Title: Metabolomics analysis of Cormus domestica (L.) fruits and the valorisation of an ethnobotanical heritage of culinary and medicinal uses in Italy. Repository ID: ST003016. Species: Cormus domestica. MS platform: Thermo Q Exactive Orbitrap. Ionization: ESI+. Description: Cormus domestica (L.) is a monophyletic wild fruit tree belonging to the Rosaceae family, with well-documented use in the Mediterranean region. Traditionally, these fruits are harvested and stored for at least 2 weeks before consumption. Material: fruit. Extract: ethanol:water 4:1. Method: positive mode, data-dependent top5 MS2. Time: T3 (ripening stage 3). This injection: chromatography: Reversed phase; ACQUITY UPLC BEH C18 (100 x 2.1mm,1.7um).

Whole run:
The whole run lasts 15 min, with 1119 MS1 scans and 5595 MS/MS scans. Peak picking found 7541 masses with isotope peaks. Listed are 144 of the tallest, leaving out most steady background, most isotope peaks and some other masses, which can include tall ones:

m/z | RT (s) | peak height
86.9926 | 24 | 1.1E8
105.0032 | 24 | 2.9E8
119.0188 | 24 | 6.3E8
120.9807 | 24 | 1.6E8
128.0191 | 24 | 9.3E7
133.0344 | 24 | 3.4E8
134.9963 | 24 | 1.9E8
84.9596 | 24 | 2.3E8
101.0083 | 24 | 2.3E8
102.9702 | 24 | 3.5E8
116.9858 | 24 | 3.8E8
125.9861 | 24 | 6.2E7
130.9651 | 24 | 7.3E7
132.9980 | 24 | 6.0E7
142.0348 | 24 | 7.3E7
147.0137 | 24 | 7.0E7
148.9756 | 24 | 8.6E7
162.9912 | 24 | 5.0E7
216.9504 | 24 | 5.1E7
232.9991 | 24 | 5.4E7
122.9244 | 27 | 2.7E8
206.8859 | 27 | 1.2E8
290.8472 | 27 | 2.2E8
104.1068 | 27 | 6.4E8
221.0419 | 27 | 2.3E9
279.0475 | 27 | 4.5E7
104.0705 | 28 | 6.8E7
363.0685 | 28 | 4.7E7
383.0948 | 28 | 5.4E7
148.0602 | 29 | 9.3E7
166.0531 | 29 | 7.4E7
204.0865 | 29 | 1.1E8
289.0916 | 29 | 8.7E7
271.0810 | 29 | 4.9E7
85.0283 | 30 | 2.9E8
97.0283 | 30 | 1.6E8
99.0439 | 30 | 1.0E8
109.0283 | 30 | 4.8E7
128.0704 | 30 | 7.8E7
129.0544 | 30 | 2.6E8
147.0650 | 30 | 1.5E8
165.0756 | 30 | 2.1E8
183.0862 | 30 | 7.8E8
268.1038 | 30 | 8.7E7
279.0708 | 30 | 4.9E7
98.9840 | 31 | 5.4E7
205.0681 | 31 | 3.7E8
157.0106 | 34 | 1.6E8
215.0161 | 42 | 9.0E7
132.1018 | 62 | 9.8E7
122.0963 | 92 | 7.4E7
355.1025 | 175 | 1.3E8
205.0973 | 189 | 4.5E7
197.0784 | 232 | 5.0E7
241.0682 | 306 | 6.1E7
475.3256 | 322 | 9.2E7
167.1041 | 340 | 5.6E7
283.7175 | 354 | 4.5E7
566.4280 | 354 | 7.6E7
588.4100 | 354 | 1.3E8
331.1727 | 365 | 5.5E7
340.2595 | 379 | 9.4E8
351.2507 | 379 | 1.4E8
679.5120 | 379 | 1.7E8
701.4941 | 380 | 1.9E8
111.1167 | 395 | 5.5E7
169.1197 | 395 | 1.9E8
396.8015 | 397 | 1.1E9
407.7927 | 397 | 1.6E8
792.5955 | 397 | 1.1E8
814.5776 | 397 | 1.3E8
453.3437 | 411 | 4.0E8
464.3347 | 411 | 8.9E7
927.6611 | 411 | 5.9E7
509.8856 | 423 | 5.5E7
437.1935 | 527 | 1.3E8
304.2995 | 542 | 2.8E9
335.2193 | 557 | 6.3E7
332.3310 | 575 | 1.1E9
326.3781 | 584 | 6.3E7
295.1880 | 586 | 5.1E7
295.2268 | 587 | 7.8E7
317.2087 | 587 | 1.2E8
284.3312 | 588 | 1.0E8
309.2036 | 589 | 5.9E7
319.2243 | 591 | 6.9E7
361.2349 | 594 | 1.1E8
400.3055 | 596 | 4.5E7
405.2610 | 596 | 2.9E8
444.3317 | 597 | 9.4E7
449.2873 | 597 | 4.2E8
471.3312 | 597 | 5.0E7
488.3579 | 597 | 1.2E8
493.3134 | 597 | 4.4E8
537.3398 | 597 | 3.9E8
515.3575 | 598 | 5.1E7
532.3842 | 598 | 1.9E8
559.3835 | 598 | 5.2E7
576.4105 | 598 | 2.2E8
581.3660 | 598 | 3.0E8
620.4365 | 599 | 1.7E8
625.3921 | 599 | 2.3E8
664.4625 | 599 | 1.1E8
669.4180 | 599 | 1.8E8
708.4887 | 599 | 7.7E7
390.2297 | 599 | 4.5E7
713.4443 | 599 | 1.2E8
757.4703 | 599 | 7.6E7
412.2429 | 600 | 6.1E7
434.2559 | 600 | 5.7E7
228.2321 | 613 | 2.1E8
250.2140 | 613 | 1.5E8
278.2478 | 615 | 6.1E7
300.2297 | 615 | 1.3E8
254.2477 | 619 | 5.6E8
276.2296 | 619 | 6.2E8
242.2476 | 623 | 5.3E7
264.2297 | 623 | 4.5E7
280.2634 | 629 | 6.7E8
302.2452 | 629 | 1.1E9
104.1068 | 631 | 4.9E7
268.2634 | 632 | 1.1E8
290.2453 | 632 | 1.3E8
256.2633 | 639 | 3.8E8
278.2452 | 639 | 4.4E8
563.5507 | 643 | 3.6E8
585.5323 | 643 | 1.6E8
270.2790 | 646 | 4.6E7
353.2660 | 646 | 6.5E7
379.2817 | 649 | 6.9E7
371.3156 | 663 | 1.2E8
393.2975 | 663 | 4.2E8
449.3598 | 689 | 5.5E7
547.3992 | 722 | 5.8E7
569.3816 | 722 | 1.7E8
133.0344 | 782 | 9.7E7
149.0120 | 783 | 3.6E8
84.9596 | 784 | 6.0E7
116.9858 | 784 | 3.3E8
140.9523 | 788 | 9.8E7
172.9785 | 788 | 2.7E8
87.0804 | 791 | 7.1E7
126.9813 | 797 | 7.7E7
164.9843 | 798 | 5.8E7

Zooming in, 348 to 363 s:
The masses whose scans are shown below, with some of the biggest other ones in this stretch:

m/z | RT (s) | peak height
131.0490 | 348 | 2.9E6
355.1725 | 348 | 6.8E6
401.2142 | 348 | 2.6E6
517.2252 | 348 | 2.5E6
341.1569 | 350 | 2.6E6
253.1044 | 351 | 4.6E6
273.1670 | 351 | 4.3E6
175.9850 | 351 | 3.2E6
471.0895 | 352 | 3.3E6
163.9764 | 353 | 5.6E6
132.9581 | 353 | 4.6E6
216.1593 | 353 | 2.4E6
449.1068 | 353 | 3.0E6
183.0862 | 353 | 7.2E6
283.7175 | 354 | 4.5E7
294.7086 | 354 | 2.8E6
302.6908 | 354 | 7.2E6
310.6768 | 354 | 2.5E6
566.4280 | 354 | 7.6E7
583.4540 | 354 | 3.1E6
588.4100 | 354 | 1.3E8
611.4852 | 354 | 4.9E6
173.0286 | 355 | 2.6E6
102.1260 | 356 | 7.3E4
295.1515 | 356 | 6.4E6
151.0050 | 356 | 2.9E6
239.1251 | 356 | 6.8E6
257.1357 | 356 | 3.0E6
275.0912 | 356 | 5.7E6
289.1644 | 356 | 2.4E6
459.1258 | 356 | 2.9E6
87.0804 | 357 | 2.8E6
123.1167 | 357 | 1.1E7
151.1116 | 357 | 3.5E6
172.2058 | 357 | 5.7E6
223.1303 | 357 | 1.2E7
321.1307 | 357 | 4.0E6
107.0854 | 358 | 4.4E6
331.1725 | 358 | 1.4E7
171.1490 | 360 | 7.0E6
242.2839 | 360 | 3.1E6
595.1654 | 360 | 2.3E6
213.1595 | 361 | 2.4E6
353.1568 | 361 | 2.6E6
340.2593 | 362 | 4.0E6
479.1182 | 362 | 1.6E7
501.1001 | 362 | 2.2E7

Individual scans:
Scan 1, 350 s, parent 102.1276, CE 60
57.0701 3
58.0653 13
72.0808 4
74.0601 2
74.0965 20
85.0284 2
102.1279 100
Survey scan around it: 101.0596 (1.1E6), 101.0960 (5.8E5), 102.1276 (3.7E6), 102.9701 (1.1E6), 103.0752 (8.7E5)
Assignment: Tentatively Triethylamine, CCN(CC)CC (C6H15N, [M+H]+). Class: Organonitrogen compounds.
Candidates for C6H15N [M+H]+, with the chance of each:
62% Triethylamine, CCN(CC)CC
38% not listed
Annotated peaks:
m/z 57.0701 C4H9+ (C2H7N lost)
m/z 58.0653 C3H8N+ (C3H8 lost)
m/z 72.0808 C4H10N+ (C2H6 lost)
m/z 74.0965 C4H12N+ (C2H4 lost)
m/z 102.1279 C6H16N+ (precursor)

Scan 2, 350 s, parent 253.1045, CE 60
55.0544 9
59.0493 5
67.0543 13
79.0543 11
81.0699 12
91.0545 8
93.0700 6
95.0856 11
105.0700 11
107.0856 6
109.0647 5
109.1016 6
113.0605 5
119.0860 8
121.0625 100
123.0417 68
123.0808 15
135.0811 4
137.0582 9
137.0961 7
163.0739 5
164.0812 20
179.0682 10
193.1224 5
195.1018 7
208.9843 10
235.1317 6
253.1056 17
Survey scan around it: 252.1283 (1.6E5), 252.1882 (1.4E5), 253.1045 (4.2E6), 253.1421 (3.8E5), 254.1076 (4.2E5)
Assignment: Tentative composition C11H18NaO5+.
Annotated peaks:
m/z 55.0544 C4H7+ (C7H11NaO5 lost)
m/z 59.0493 C3H7O+ (C8H11NaO4 lost)
m/z 67.0543 C5H7+ (C6H11NaO5 lost)
m/z 79.0543 C6H7+ (C5H11NaO5 lost)
m/z 81.0699 C6H9+ (C5H9NaO5 lost)
m/z 91.0545 C7H7+
m/z 93.0700 C7H9+ (C4H9NaO5 lost)
m/z 95.0856 C7H11+ (C4H7NaO5 lost)
m/z 105.0700 C8H9+
m/z 107.0856 C8H11+ (C3H7NaO5 lost)
m/z 109.0647 C7H9O+ (C4H9NaO4 lost)
m/z 109.1016 C8H13+ (C3H5NaO5 lost)
m/z 113.0605 C6H9O2+ (C5H9NaO3 lost)
m/z 119.0860 C9H11+
m/z 121.0625 C6H10NaO+ (C5H8O4 lost)
m/z 123.0417 C5H8NaO2+ (C6H10O3 lost)
m/z 123.0808 C8H11O+ (C3H7NaO4 lost)
m/z 135.0811 C9H11O+
m/z 137.0582 C6H10NaO2+ (C5H8O3 lost)
m/z 137.0961 C9H13O+ (C2H5NaO4 lost)
m/z 163.0739 C8H12NaO2+ (C3H6O3 lost)
m/z 179.0682 C8H12NaO3+ (C3H6O2 lost)
m/z 195.1018 C11H15O3+
m/z 253.1056 C11H18NaO5+ (precursor)

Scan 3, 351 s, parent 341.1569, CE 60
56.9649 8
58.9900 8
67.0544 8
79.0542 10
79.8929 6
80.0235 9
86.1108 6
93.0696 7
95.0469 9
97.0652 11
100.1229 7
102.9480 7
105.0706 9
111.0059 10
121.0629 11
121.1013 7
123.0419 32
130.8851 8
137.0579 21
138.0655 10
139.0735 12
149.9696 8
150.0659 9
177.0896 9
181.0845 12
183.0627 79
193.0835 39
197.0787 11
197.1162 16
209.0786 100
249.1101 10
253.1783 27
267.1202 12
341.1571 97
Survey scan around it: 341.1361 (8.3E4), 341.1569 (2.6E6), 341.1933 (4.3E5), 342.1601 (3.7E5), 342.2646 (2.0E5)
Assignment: Ion C15H26NaO7+, likely [M+Na]+ of C15H26O7; structure open. This scan alone may not settle the call.
Annotated peaks:
m/z 67.0544 C5H7+
m/z 79.0542 C6H7+
m/z 93.0696 C7H9+
m/z 95.0469 C4H8NaO+
m/z 97.0652 C6H9O+
m/z 105.0706 C8H9+
m/z 111.0059 C3H4NaO3+
m/z 121.0629 C6H10NaO+
m/z 121.1013 C9H13+
m/z 123.0419 C5H8NaO2+
m/z 137.0579 C6H10NaO2+
m/z 139.0735 C6H12NaO2+
m/z 177.0896 C9H14NaO2+ (C6H12O5 lost)
m/z 181.0845 C8H14NaO3+ (C7H12O4 lost)
m/z 183.0627 C7H12NaO4+ (C8H14O3 lost)
m/z 193.0835 C9H14NaO3+ (C6H12O4 lost)
m/z 197.0787 C8H14NaO4+ (C7H12O3 lost)
m/z 209.0786 C9H14NaO4+ (C6H12O3 lost)
m/z 249.1101 C12H18NaO4+ (C3H8O3 lost)
m/z 253.1783 C13H26NaO3+ (C2O4 lost)
m/z 267.1202 C12H20NaO5+ (C3H6O2 lost)
m/z 341.1571 C15H26NaO7+ (precursor)

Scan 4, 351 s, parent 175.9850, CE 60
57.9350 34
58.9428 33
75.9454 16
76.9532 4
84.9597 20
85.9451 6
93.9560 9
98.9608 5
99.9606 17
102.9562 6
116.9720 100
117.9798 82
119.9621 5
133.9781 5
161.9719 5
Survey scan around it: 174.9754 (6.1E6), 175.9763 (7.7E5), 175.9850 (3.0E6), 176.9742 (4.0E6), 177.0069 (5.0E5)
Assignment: Reads as inorganic or metal-containing ion.

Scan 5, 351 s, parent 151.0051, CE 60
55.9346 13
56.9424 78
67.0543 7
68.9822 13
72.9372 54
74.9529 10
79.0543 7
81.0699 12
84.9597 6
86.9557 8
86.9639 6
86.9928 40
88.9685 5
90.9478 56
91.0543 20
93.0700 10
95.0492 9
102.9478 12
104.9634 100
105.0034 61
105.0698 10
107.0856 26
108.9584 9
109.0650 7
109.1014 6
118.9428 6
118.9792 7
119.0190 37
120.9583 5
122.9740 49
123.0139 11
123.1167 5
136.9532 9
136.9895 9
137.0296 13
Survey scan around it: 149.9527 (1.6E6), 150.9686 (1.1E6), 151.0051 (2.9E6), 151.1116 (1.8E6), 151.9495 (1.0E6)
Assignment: Reads as inorganic or metal-containing ion. The spectrum may be mixed.

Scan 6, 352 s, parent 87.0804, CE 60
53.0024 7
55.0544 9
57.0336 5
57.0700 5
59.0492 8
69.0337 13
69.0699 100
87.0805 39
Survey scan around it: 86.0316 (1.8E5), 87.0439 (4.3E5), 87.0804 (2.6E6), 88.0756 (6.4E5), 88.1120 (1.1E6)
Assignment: Ion C5H11O+, likely [M+H]+ of C5H10O; structure open. This scan alone may not settle the call.
Candidates for C5H10O [M+H]+, with the chance of each:
23% Cyclopentanol, OC1CCCC1
5% 2-Methyltetrahydrofuran, CC1CCCO1
4% Isoprenol, C=C(C)CCO
3% Tetrahydropyran, C1CCOCC1
65% not listed
Annotated peaks:
m/z 55.0544 C4H7+ (CH4O lost)
m/z 57.0336 C3H5O+ (C2H6 lost)
m/z 57.0700 C4H9+ (CH2O lost)
m/z 59.0492 C3H7O+ (C2H4 lost)
m/z 69.0699 C5H9+ (H2O lost)
m/z 87.0805 C5H11O+ (precursor)

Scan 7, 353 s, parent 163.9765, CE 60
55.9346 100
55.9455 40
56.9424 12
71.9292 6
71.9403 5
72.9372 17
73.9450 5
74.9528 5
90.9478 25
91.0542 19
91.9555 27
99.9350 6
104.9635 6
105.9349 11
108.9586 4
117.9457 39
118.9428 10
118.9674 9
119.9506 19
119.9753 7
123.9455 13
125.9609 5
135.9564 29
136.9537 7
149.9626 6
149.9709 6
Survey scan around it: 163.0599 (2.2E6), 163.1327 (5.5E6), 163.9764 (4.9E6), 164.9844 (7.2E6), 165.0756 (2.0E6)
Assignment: Reads as inorganic or metal-containing ion.

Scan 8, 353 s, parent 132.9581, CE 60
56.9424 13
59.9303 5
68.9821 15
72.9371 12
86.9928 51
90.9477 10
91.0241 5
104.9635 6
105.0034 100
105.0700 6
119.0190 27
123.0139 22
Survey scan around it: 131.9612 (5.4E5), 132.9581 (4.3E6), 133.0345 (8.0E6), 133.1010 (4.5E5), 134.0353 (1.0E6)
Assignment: No annotation. The spectrum may be mixed.

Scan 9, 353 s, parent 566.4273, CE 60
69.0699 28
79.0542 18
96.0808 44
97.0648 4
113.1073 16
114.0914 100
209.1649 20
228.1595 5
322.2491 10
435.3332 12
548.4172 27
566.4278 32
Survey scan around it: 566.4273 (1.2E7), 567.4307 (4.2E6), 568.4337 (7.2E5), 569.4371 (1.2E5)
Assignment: Tentative composition C30H56N5O5+. Class: Lactams.
Annotated peaks:
m/z 69.0699 C5H9+
m/z 79.0542 C6H7+
m/z 96.0808 C6H10N+
m/z 97.0648 C6H9O+
m/z 113.1073 C6H13N2+
m/z 114.0914 C6H12NO+
m/z 209.1649 C12H21N2O+
m/z 228.1595 C12H22NO3+
m/z 322.2491 C18H32N3O2+
m/z 435.3332 C24H43N4O3+ (C6H13NO2 lost)
m/z 548.4172 C30H54N5O4+ (H2O lost)
m/z 566.4278 C30H56N5O5+ (precursor)

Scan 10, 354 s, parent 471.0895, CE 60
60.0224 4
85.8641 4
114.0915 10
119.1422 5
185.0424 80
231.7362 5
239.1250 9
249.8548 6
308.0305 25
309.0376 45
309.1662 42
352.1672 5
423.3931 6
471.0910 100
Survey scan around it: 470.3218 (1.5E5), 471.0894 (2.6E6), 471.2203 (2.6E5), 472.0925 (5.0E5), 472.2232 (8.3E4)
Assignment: [M+Na]+ of C21H20O11; probably Kaempferol-3-O-glucoside, O=c1c(OC2OC(CO)C(O)C(O)C2O)c(-c2ccc(O)cc2)oc2cc(O)cc(O)c12 or a near isomer. Class: Flavonoids.
Annotated peaks:
m/z 185.0424 C6H10NaO5+
m/z 309.0376 C15H10NaO6+ (C6H10O5 lost)
m/z 471.0910 C21H20NaO11+ (precursor)

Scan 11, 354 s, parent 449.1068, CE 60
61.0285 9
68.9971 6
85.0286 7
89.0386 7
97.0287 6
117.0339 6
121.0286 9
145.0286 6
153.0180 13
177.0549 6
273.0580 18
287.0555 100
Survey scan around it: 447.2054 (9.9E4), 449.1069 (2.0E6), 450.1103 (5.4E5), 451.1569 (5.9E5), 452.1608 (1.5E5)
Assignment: Elutes with scan 10, and together they fit one molecule, C21H20O11, as [M+Na]+ there and [M+H]+ here. [M+H]+ of C21H20O11. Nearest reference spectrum Kaempferol-3-O-glucoside, c1(-c2ccc(O)cc2)oc2cc(O)cc(O)c2c(=O)c1OC1OC(CO)C(O)C(O)C1O; the fit is partial, so an isomer is as likely. Belongs to Phenylpropanoids and polyketides > Flavonoids.
Annotated peaks:
m/z 61.0285 C2H5O2+
m/z 68.9971 C3HO2+
m/z 85.0286 C4H5O2+
m/z 97.0287 C5H5O2+
m/z 121.0286 C7H5O2+
m/z 153.0180 C7H5O4+
m/z 287.0555 C15H11O6+ (C6H10O5 lost)

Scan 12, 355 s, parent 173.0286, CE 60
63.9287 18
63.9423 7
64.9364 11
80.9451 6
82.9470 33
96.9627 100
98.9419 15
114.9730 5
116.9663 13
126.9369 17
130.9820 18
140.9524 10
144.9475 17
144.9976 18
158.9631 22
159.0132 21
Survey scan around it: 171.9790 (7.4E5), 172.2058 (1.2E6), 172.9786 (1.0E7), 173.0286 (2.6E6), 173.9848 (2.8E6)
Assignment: Reads as inorganic or metal-containing ion. The spectrum may be mixed.

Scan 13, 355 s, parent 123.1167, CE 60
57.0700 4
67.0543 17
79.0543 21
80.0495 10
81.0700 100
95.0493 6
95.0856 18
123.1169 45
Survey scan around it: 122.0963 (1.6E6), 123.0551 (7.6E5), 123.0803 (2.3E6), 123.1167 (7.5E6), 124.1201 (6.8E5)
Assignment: Composition C9H15+; not identified further.
Annotated peaks:
m/z 57.0700 C4H9+ (C5H6 lost)
m/z 67.0543 C5H7+ (C4H8 lost)
m/z 79.0543 C6H7+ (C3H8 lost)
m/z 81.0700 C6H9+ (C3H6 lost)
m/z 95.0856 C7H11+ (C2H4 lost)
m/z 123.1169 C9H15+ (precursor)

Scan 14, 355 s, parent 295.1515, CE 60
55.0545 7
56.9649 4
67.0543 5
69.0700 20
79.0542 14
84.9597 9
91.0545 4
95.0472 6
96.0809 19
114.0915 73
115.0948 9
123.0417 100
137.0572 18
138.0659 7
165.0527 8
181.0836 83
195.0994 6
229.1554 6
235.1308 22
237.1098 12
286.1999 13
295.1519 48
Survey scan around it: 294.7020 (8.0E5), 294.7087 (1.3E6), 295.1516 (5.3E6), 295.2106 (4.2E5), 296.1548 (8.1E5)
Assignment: Tentative composition C14H24NaO5+. This scan alone may not settle the call.
Annotated peaks:
m/z 55.0545 C4H7+
m/z 67.0543 C5H7+
m/z 69.0700 C5H9+
m/z 79.0542 C6H7+
m/z 91.0545 C7H7+
m/z 95.0472 C4H8NaO+
m/z 123.0417 C5H8NaO2+ (C9H16O3 lost)
m/z 137.0572 C6H10NaO2+ (C8H14O3 lost)
m/z 165.0527 C7H10NaO3+ (C7H14O2 lost)
m/z 181.0836 C8H14NaO3+ (C6H10O2 lost)
m/z 195.0994 C9H16NaO3+ (C5H8O2 lost)
m/z 235.1308 C12H20NaO3+ (C2H4O2 lost)
m/z 237.1098 C11H18NaO4+ (C3H6O lost)
m/z 295.1519 C14H24NaO5+ (precursor)

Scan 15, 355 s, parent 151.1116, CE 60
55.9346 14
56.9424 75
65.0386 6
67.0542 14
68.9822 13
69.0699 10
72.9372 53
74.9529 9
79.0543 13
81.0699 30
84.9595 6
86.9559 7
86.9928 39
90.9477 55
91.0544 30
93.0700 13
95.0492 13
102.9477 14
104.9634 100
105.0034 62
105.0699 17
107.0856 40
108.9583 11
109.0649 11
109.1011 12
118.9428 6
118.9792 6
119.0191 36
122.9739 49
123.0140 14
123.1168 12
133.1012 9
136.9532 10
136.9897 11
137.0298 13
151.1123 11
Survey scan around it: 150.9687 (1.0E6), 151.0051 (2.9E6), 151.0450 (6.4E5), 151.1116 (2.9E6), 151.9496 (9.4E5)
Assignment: Composition C10H15O+; not identified further. Some main peaks are unassigned, so the spectrum may be mixed. The spectrum may be mixed.

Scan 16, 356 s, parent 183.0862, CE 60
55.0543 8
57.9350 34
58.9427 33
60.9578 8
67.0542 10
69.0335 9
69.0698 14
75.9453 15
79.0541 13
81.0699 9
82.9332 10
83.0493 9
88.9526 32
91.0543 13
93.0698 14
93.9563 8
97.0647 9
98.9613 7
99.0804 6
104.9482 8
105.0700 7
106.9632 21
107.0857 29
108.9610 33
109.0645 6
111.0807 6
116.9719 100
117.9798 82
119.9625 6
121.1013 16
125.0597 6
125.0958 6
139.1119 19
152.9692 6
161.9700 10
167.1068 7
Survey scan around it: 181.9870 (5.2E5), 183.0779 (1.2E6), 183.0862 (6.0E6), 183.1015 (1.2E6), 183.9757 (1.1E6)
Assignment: Tentative composition C6H15O6+. Some main peaks are unassigned, so the spectrum may be mixed.

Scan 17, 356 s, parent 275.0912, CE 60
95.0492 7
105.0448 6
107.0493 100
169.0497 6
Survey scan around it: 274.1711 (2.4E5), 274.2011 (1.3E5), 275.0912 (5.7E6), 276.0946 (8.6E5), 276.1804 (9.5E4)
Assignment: C15H14O5, seen as [M+H]+. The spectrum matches phloretin, O=C(CCc1ccc(O)cc1)c1c(O)cc(O)cc1O (MSI level 2). Class: Phenylpropanoids and polyketides / Linear 1,3-diarylpropanoids.
Annotated peaks:
m/z 107.0493 C7H7O+ hydroxybenzyl
m/z 169.0497 C8H9O4+ (C7H6O lost)

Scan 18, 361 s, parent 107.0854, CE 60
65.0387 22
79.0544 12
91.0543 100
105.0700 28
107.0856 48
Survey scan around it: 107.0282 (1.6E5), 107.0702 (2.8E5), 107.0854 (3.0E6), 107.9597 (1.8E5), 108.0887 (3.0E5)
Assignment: Composition C8H11+; not identified further.
Annotated peaks:
m/z 65.0387 C5H5+ (C3H6 lost)
m/z 79.0544 C6H7+ (C2H4 lost)
m/z 91.0543 C7H7+ (CH4 lost)
m/z 107.0856 C8H11+ (precursor)

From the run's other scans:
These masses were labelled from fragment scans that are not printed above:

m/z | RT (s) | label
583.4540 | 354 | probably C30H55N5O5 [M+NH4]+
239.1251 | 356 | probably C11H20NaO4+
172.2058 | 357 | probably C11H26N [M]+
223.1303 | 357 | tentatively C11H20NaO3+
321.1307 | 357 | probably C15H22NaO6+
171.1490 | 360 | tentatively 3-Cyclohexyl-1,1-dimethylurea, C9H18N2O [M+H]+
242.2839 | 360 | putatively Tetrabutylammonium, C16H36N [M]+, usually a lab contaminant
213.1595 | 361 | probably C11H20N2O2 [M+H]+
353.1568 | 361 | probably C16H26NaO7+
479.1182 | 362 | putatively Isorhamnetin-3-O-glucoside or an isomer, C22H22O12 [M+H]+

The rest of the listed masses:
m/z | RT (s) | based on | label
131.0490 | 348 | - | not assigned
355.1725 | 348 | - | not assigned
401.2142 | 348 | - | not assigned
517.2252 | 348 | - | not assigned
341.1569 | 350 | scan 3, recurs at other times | probably C15H26O7 [M+Na]+ (perhaps background, or a peak's tail)
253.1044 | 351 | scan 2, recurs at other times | tentatively C11H18NaO5+ (perhaps background, or a peak's tail)
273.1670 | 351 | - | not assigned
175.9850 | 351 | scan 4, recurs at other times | probably an inorganic or metal-containing ion (perhaps background, or a peak's tail)
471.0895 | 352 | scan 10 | likely Kaempferol-3-O-glucoside or an isomer, C21H20O11 [M+Na]+
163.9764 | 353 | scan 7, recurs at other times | probably an inorganic or metal-containing ion (perhaps background, or a peak's tail)
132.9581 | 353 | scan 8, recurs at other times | not assigned (perhaps background, or a peak's tail)
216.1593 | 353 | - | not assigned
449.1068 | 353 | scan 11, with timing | probably [M+H]+ of the molecule that gives 471.0895 (likely Kaempferol-3-O-glucoside or an isomer)
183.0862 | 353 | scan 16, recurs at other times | tentatively C6H15O6+ (the spectrum may be mixed) (perhaps background, or a peak's tail)
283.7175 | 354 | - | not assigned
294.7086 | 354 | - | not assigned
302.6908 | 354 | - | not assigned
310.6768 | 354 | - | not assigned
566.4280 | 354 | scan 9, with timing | probably [M+H]+ of the molecule that gives 583.4540 (C30H55N5O5)
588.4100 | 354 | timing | probably [M+Na]+ of the molecule that gives 583.4540 (C30H55N5O5)
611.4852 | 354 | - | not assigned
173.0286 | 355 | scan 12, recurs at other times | probably an inorganic or metal-containing ion (perhaps background, or a peak's tail)
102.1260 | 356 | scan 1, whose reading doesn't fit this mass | not assigned
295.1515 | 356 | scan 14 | tentatively C14H24NaO5+
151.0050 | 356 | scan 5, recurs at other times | probably an inorganic or metal-containing ion (perhaps background, or a peak's tail)
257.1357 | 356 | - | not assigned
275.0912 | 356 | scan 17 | putatively phloretin, C15H14O5 [M+H]+
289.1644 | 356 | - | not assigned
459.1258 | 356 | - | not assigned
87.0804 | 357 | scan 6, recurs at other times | probably C5H10O [M+H]+ (perhaps background, or a peak's tail)
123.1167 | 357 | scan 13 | C9H15+
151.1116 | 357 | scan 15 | probably C10H15O+ (the spectrum may be mixed)
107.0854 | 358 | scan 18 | C8H11+
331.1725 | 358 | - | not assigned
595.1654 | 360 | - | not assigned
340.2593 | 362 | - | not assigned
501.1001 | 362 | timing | probably [M+Na]+ of the molecule that gives 479.1182 (putatively Isorhamnetin-3-O-glucoside or an isomer)

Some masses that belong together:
- At 352 s, 2 masses probably come from one molecule, likely Kaempferol-3-O-glucoside or an isomer (C21H20O11): 471.0895 [M+Na]+ and 449.1068 [M+H]+.
- At 354 s, 3 masses probably come from one molecule, C30H55N5O5: 583.4540 [M+NH4]+, 566.4280 [M+H]+ and 588.4100 [M+Na]+.
- At 362 s, 2 masses probably come from one molecule, putatively Isorhamnetin-3-O-glucoside or an isomer (C22H22O12): 479.1182 [M+H]+ and 501.1001 [M+Na]+.